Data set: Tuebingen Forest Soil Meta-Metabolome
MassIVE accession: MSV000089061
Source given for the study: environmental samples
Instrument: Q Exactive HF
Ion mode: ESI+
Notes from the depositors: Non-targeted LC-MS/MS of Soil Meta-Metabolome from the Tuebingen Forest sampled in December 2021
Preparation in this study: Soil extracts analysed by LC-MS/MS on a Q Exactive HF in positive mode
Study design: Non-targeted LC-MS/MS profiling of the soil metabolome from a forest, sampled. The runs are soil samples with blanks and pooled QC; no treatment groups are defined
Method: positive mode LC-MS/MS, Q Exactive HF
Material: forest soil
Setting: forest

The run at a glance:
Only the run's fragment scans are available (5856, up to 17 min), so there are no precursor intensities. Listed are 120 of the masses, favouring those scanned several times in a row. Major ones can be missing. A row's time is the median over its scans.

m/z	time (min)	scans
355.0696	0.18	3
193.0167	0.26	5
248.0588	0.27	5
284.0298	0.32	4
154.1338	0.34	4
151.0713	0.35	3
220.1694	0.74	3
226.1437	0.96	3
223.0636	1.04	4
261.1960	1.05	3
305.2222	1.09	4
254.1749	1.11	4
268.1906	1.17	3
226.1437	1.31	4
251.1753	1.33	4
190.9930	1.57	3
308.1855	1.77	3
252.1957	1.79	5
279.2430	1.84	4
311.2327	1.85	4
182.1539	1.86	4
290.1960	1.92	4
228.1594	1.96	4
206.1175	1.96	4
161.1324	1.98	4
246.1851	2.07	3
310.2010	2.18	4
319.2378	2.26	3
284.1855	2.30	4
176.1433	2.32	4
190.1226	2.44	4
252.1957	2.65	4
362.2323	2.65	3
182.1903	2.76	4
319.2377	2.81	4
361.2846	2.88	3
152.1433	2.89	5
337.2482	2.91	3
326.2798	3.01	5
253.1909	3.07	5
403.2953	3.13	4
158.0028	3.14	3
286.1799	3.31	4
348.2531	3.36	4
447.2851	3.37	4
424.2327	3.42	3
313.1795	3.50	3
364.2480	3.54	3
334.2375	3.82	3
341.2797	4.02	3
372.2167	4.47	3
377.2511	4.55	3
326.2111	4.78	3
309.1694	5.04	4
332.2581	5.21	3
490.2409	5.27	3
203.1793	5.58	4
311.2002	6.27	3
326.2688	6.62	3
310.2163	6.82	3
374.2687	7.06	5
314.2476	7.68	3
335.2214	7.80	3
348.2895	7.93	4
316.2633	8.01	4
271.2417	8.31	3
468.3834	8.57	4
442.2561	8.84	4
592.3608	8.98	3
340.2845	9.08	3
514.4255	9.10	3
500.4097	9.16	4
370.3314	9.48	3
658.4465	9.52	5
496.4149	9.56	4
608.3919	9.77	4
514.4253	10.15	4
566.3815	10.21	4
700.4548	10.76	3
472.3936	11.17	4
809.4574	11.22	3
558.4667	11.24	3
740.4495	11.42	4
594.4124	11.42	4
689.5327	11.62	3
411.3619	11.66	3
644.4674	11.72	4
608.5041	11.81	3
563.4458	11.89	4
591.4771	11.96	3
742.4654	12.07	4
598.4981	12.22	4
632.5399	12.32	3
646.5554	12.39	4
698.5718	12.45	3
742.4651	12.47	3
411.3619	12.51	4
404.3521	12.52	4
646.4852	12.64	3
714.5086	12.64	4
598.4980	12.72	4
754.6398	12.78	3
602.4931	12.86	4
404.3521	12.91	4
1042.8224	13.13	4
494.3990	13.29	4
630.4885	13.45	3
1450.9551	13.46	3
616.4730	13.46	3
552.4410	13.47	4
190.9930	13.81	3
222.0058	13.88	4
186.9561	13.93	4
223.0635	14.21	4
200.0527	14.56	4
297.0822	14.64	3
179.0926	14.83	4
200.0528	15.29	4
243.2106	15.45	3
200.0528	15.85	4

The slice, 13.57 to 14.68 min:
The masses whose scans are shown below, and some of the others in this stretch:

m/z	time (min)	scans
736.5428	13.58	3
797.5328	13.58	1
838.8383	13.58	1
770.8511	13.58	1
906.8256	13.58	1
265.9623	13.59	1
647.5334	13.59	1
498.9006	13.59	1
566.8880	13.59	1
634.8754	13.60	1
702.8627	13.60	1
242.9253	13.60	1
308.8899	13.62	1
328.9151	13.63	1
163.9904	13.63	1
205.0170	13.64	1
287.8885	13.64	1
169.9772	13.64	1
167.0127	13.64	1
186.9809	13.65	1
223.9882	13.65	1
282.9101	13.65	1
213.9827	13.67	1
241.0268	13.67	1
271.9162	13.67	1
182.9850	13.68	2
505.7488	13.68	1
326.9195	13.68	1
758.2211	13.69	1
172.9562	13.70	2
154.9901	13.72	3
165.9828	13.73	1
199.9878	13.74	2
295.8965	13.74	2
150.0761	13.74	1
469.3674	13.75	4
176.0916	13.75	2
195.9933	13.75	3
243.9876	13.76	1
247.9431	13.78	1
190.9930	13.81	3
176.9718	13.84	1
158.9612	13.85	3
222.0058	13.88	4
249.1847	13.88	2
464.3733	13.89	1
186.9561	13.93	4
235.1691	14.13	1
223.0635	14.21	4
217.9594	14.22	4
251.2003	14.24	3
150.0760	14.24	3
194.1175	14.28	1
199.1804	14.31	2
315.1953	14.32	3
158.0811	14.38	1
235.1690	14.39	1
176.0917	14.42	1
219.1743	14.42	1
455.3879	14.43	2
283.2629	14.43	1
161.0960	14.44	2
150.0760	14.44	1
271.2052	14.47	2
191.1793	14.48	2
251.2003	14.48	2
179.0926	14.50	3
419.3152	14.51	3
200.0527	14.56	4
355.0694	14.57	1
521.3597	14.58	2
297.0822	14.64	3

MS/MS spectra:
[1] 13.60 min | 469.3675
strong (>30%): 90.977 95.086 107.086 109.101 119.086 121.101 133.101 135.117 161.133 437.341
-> Composition C31H49O3+; not identified further.
Peak assignments: 437.341 = C30H45O2+; 119.086 = C9H11+; 109.101 = C8H13+; 107.086 = C8H11+; 95.086 = C7H11+

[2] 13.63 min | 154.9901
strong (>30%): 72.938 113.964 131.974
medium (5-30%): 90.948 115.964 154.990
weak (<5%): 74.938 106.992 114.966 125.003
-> Likely inorganic or metal-containing ion.

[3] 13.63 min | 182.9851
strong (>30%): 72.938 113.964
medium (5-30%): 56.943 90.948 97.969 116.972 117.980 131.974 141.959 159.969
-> Likely inorganic or metal-containing ion.

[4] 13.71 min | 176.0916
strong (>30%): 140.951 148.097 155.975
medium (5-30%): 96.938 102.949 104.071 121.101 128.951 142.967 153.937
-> Ion formula probably C7H14NO4+. Some main peaks are unassigned, so the spectrum may be mixed.

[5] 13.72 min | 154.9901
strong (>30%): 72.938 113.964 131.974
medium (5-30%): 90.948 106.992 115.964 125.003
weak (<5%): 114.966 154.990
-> Likely inorganic or metal-containing ion.

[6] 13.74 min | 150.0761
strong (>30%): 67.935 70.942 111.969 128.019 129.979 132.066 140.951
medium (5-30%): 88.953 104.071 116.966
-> Ion C5H12NO4+, likely [M+H]+ of C5H11NO4; structure open. Some main peaks are unassigned, so the spectrum may be mixed.

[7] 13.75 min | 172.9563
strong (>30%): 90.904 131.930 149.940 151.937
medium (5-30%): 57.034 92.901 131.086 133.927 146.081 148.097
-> Likely inorganic or metal-containing ion.

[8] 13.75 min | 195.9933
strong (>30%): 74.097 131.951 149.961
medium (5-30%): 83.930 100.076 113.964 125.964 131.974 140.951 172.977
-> Likely inorganic or metal-containing ion.

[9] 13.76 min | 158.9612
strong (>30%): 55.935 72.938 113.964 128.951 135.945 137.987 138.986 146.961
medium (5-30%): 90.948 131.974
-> Likely inorganic or metal-containing ion.

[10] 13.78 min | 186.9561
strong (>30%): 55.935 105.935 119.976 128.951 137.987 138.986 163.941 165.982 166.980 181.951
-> Likely inorganic or metal-containing ion.

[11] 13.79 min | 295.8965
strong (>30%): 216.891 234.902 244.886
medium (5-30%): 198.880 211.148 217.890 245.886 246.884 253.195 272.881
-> Likely inorganic or metal-containing ion.

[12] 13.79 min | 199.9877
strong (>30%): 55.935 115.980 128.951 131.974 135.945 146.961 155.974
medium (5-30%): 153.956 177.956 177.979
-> Likely inorganic or metal-containing ion.

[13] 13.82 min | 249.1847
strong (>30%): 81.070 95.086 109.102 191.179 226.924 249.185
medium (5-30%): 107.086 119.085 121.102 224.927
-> Composition C16H25O2+; not identified further.
Peak assignments: 249.185 = C16H25O2+ precursor; 191.179 = C14H23+; 119.085 = C9H11+; 109.102 = C8H13+; 107.086 = C8H11+; 95.086 = C7H11+; 81.070 = C6H9+

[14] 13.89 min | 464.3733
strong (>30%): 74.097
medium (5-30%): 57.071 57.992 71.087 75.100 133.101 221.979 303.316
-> Ion formula probably C28H50NO4+.
Peak assignments: 57.071 = C4H9+

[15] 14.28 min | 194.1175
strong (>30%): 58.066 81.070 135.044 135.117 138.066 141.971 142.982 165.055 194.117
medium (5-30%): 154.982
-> Ion C11H16NO2+, likely [M+H]+ of C11H15NO2; structure open.
Structure candidates for C11H15NO2 [M+H]+, most likely first: 1,3-Benzodioxolylbutanamine, CCC(N)Cc1ccc2c(c1)OCO2, p=0.14; 1-isocyanato-3-methyl-2-oxatricyclo[3.3.1.13,7]decane, CC12CC3CC(C1)CC(N=C=O)(C3)O2, p=0.06; other, p=0.80
Peak assignments: 194.117 = C11H16NO2+ precursor; 135.044 = C8H7O2+; 81.070 = C6H9+; 58.066 = C3H8N+

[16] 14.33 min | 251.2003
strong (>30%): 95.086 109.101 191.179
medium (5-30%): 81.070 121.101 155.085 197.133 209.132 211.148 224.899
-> Ion C16H27O2+, likely [M+H]+ of C16H26O2; structure open.
Structure candidates for C16H26O2 [M+H]+, most likely first: Sclareolide, CC1(C)CCCC2(C)C1CCC1(C)OC(=O)CC12, p=0.37; CC1CCC2C(C)(C)CCCC23CC(=O)OC13C, p=0.04; CC1CC2C(C)(C)CCCC2(C)C2CC(=O)OC12, p=0.04; CC1CCCC2(C)C1CCC(C)C21CCC(=O)O1, p=0.03; other, p=0.52
Peak assignments: 191.179 = C14H23+; 109.101 = C8H13+; 95.086 = C7H11+; 81.070 = C6H9+

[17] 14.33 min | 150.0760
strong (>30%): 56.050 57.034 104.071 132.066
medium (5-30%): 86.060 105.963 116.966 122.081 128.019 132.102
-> Ion C5H12NO4+, likely [M+H]+ of C5H11NO4; structure open.
Peak assignments: 132.066 = C5H10NO3+; 122.081 = C4H12NO3+; 104.071 = C4H10NO2+; 86.060 = C4H8NO+; 57.034 = C3H5O+; 56.050 = C3H6N+

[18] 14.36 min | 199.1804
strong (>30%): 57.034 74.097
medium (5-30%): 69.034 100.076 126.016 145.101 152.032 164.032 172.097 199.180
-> Ion C11H23N2O+, likely [M+H]+ of C11H22N2O; structure open.
Structure candidates for C11H22N2O [M+H]+, most likely first: 3-cyclohexyl-1,1-diethylurea, CCN(CC)C(=O)NC1CCCCC1, p=0.29; other, p=0.71
Peak assignments: 199.180 = C11H23N2O+ precursor; 100.076 = C5H10NO+; 74.097 = C4H12N+; 69.034 = C4H5O+; 57.034 = C3H5O+

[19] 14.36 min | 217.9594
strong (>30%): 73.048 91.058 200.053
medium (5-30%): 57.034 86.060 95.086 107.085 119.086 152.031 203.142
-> Likely inorganic or metal-containing ion. This scan alone may not settle the call.

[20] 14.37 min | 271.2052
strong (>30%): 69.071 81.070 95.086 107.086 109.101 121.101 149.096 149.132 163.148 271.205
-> Composition C19H27O+; not identified further. May be an in-source fragment.
Peak assignments: 271.205 = C19H27O+ precursor; 163.148 = C12H19+; 149.096 = C10H13O+; 109.101 = C8H13+; 107.086 = C8H11+; 95.086 = C7H11+; 81.070 = C6H9+; 69.071 = C5H9+

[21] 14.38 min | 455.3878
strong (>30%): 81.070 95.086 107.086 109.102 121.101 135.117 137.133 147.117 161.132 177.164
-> Composition C31H51O2+; not identified further. Class: Prenol lipids.
Peak assignments: 177.164 = C13H21+; 137.133 = C10H17+; 109.102 = C8H13+; 107.086 = C8H11+; 95.086 = C7H11+; 81.070 = C6H9+

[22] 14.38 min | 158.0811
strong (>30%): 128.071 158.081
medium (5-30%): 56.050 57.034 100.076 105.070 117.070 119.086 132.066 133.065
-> Composition C7H12NO3+; not identified further.
Peak assignments: 158.081 = C7H12NO3+ precursor; 132.066 = C5H10NO3+; 128.071 = C6H10NO2+; 100.076 = C5H10NO+; 57.034 = C3H5O+; 56.050 = C3H6N+

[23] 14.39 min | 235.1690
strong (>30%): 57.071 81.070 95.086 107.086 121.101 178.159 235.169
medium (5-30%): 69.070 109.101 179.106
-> Ion C15H23O2+, likely [M+H]+ of C15H22O2; structure open.
Peak assignments: 235.169 = C15H23O2+ precursor; 179.106 = C11H15O2+; 109.101 = C8H13+; 107.086 = C8H11+; 95.086 = C7H11+; 81.070 = C6H9+; 69.070 = C5H9+; 57.071 = C4H9+

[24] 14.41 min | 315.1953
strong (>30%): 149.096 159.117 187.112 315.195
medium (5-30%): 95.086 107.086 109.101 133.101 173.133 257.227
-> [M+H]+ of C20H26O3; a weak lead is CC(C)c1ccc2c(c1)C(=O)CC1C(C)(C(=O)O)CCCC21C or something close to it.
Structure candidates for C20H26O3 [M+H]+, most likely first: CC(C)c1ccc2c(c1)C(=O)CC1C(C)(C(=O)O)CCCC21C, p=0.15; CC(C)c1ccc2c(c1)C(=O)CC1C(C)(OC=O)CCCC21C, p=0.05; C=C(CO)c1ccc2c(c1)CCC1C(C)(C(=O)O)CCCC21C, p=0.05; other, p=0.75
Peak assignments: 315.195 = C20H27O3+ precursor; 187.112 = C13H15O+; 149.096 = C10H13O+; 109.101 = C8H13+; 107.086 = C8H11+; 95.086 = C7H11+

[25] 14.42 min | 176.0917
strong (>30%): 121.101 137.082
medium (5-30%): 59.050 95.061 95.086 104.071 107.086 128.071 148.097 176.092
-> Composition C7H14NO4+; not identified further. Another ion of the same compound would help confirm this.

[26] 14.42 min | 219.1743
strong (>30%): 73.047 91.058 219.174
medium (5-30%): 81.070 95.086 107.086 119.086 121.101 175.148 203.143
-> Composition C15H23O+; not identified further.
Peak assignments: 219.174 = C15H23O+ precursor; 203.143 = C14H19O+; 175.148 = C13H19+; 119.086 = C9H11+; 107.086 = C8H11+; 95.086 = C7H11+; 81.070 = C6H9+

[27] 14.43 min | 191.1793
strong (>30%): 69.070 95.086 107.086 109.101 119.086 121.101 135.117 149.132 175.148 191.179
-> Composition C14H23+; not identified further.
Peak assignments: 191.179 = C14H23+ precursor; 175.148 = C13H19+; 119.086 = C9H11+; 109.101 = C8H13+; 107.086 = C8H11+; 95.086 = C7H11+; 69.070 = C5H9+

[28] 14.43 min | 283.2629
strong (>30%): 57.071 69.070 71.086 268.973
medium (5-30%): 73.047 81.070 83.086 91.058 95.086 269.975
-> Composition C18H35O2+; not identified further.
Peak assignments: 95.086 = C7H11+; 83.086 = C6H11+; 81.070 = C6H9+; 71.086 = C5H11+; 69.070 = C5H9+; 57.071 = C4H9+

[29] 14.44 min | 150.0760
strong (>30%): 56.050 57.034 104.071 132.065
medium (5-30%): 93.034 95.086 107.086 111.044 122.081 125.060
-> Ion C5H12NO4+, likely [M+H]+ of C5H11NO4; structure open.
Peak assignments: 132.065 = C5H10NO3+; 122.081 = C4H12NO3+; 104.071 = C4H10NO2+; 57.034 = C3H5O+; 56.050 = C3H6N+

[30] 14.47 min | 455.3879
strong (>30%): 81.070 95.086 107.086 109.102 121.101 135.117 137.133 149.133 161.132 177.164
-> Composition C31H51O2+; not identified further. Class: Prenol lipids.
Peak assignments: 177.164 = C13H21+; 137.133 = C10H17+; 109.102 = C8H13+; 107.086 = C8H11+; 95.086 = C7H11+; 81.070 = C6H9+

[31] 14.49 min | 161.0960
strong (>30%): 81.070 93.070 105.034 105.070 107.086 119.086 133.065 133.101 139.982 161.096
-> Losses from the precursor: C2H4 to 133.065, C2H2O to 119.086, C4H8 to 105.034. By mass alone: 133.065 C9H9O+, 119.086 C9H11+, 107.086 C8H11+, 105.070 C8H9+, 93.070 C7H9+, 81.070 C6H9+.

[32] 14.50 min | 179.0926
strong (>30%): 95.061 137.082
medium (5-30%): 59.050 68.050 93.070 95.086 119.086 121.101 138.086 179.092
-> Ion C8H11N4O+, likely [M+H]+ of C8H10N4O; structure open.
Peak assignments: 179.092 = C8H11N4O+ precursor; 137.082 = C6H9N4+; 95.061 = C5H7N2+; 68.050 = C4H6N+; 59.050 = C3H7O+

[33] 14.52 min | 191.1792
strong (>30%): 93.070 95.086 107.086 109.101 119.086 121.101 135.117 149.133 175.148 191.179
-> Composition C14H23+; not identified further.
Peak assignments: 191.179 = C14H23+ precursor; 175.148 = C13H19+; 119.086 = C9H11+; 109.101 = C8H13+; 107.086 = C8H11+; 95.086 = C7H11+; 93.070 = C7H9+

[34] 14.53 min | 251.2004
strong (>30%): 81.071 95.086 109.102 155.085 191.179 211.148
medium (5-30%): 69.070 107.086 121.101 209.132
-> Ion C16H27O2+, likely [M+H]+ of C16H26O2; structure open.
Structure candidates for C16H26O2 [M+H]+, most likely first: Sclareolide, CC1(C)CCCC2(C)C1CCC1(C)OC(=O)CC12, p=0.13; CC1CCC2C(C)(C)CCCC23OC(=O)CC13C, p=0.07; CC1CCC2C(C)(C)CCCC23CC(=O)OC13C, p=0.05; CC1CC2C(C)(C)CCCC2(C)C2CC(=O)OC12, p=0.04; other, p=0.71
Peak assignments: 191.179 = C14H23+; 109.102 = C8H13+; 107.086 = C8H11+; 95.086 = C7H11+; 81.071 = C6H9+; 69.070 = C5H9+

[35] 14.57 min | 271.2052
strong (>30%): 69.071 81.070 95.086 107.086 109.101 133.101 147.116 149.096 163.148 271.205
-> Composition C19H27O+; not identified further. May be an in-source fragment.
Peak assignments: 271.205 = C19H27O+ precursor; 163.148 = C12H19+; 149.096 = C10H13O+; 109.101 = C8H13+; 107.086 = C8H11+; 95.086 = C7H11+; 81.070 = C6H9+; 69.071 = C5H9+

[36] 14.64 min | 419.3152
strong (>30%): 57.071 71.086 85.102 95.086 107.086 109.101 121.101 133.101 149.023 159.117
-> Ion C26H43O4+, likely [M+H]+ of C26H42O4; structure open.
Structure candidates for C26H42O4 [M+H]+, most likely first: Diisononyl phthalate, CC(C)CCCCCCOC(=O)c1ccccc1C(=O)OCCCCCCC(C)C, p=0.08; Maxacalcitol, C=C1C(=CC=C2CCCC3(C)C2CCC3C(C)OCCC(C)(C)O)CC(O)CC1O, p=0.04; other, p=0.88
Peak assignments: 149.023 = C8H5O3+; 109.101 = C8H13+; 107.086 = C8H11+; 95.086 = C7H11+; 85.102 = C6H13+; 71.086 = C5H11+; 57.071 = C4H9+

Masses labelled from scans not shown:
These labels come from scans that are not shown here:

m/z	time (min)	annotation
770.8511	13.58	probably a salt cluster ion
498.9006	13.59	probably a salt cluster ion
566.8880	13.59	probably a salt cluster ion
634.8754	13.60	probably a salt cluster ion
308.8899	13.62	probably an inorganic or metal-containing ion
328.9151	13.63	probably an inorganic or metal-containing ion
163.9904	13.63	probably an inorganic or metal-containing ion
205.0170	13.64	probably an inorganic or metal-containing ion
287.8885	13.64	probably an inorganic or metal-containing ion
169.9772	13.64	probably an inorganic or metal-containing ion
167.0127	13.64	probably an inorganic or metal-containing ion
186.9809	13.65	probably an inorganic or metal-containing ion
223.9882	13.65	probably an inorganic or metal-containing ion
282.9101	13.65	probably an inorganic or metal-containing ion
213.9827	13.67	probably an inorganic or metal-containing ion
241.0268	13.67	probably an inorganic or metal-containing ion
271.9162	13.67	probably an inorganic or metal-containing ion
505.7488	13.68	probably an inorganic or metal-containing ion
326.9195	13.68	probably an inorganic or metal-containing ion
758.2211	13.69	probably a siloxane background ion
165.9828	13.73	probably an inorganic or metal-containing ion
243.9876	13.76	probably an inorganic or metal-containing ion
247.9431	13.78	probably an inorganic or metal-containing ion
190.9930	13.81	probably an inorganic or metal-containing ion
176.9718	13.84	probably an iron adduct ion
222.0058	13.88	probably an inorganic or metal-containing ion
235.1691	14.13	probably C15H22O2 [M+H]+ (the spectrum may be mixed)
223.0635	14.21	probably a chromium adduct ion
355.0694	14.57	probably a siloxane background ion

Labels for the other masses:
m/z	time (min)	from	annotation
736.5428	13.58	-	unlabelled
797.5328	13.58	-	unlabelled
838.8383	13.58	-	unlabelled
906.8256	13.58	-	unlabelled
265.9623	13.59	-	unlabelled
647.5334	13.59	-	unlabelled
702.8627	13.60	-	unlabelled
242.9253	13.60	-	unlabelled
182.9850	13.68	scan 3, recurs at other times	probably an inorganic or metal-containing ion (perhaps background, or a peak's tail)
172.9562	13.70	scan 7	probably an inorganic or metal-containing ion
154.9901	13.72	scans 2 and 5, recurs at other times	probably an inorganic or metal-containing ion (perhaps background, or a peak's tail)
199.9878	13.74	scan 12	probably an inorganic or metal-containing ion
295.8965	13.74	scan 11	probably an inorganic or metal-containing ion
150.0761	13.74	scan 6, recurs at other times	probably C5H11NO4 [M+H]+ (the spectrum may be mixed) (perhaps background, or a peak's tail)
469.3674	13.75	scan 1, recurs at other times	C31H49O3+ (perhaps background, or a peak's tail)
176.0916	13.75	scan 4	tentatively C7H14NO4+ (the spectrum may be mixed)
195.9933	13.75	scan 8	probably an inorganic or metal-containing ion
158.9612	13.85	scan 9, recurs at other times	probably an inorganic or metal-containing ion (perhaps background, or a peak's tail)
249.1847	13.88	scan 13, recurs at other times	C16H25O2+ (perhaps background, or a peak's tail)
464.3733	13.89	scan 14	tentatively C28H50NO4+
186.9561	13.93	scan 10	probably an inorganic or metal-containing ion
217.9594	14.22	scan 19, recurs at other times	probably an inorganic or metal-containing ion (perhaps background, or a peak's tail)
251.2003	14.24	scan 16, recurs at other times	probably C16H26O2 [M+H]+ (perhaps background, or a peak's tail)
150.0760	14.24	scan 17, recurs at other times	probably C5H11NO4 [M+H]+ (perhaps background, or a peak's tail)
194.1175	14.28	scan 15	probably C11H15NO2 [M+H]+
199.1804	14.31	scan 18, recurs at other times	probably C11H22N2O [M+H]+ (perhaps background, or a peak's tail)
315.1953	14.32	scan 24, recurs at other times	tentatively CC(C)c1ccc2c(c1)C(=O)CC1C(C)(C(=O)O)CCCC21C or an isomer, C20H26O3 [M+H]+ (perhaps background, or a peak's tail)
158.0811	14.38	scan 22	C7H12NO3+
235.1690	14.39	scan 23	probably C15H22O2 [M+H]+
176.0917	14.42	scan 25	probably C7H14NO4+
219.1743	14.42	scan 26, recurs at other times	C15H23O+ (perhaps background, or a peak's tail)
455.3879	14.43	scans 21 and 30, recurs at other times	C31H51O2+ (perhaps background, or a peak's tail)
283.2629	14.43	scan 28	C18H35O2+
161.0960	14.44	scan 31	unlabelled
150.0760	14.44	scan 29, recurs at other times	probably C5H11NO4 [M+H]+ (perhaps background, or a peak's tail)
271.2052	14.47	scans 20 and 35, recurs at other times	C19H27O+ (perhaps background, or a peak's tail)
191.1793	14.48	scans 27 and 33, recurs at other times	C14H23+ (perhaps background, or a peak's tail)
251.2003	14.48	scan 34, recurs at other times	probably C16H26O2 [M+H]+ (perhaps background, or a peak's tail)
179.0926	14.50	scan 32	probably C8H10N4O [M+H]+
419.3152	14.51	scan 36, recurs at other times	probably C26H42O4 [M+H]+ (perhaps background, or a peak's tail)
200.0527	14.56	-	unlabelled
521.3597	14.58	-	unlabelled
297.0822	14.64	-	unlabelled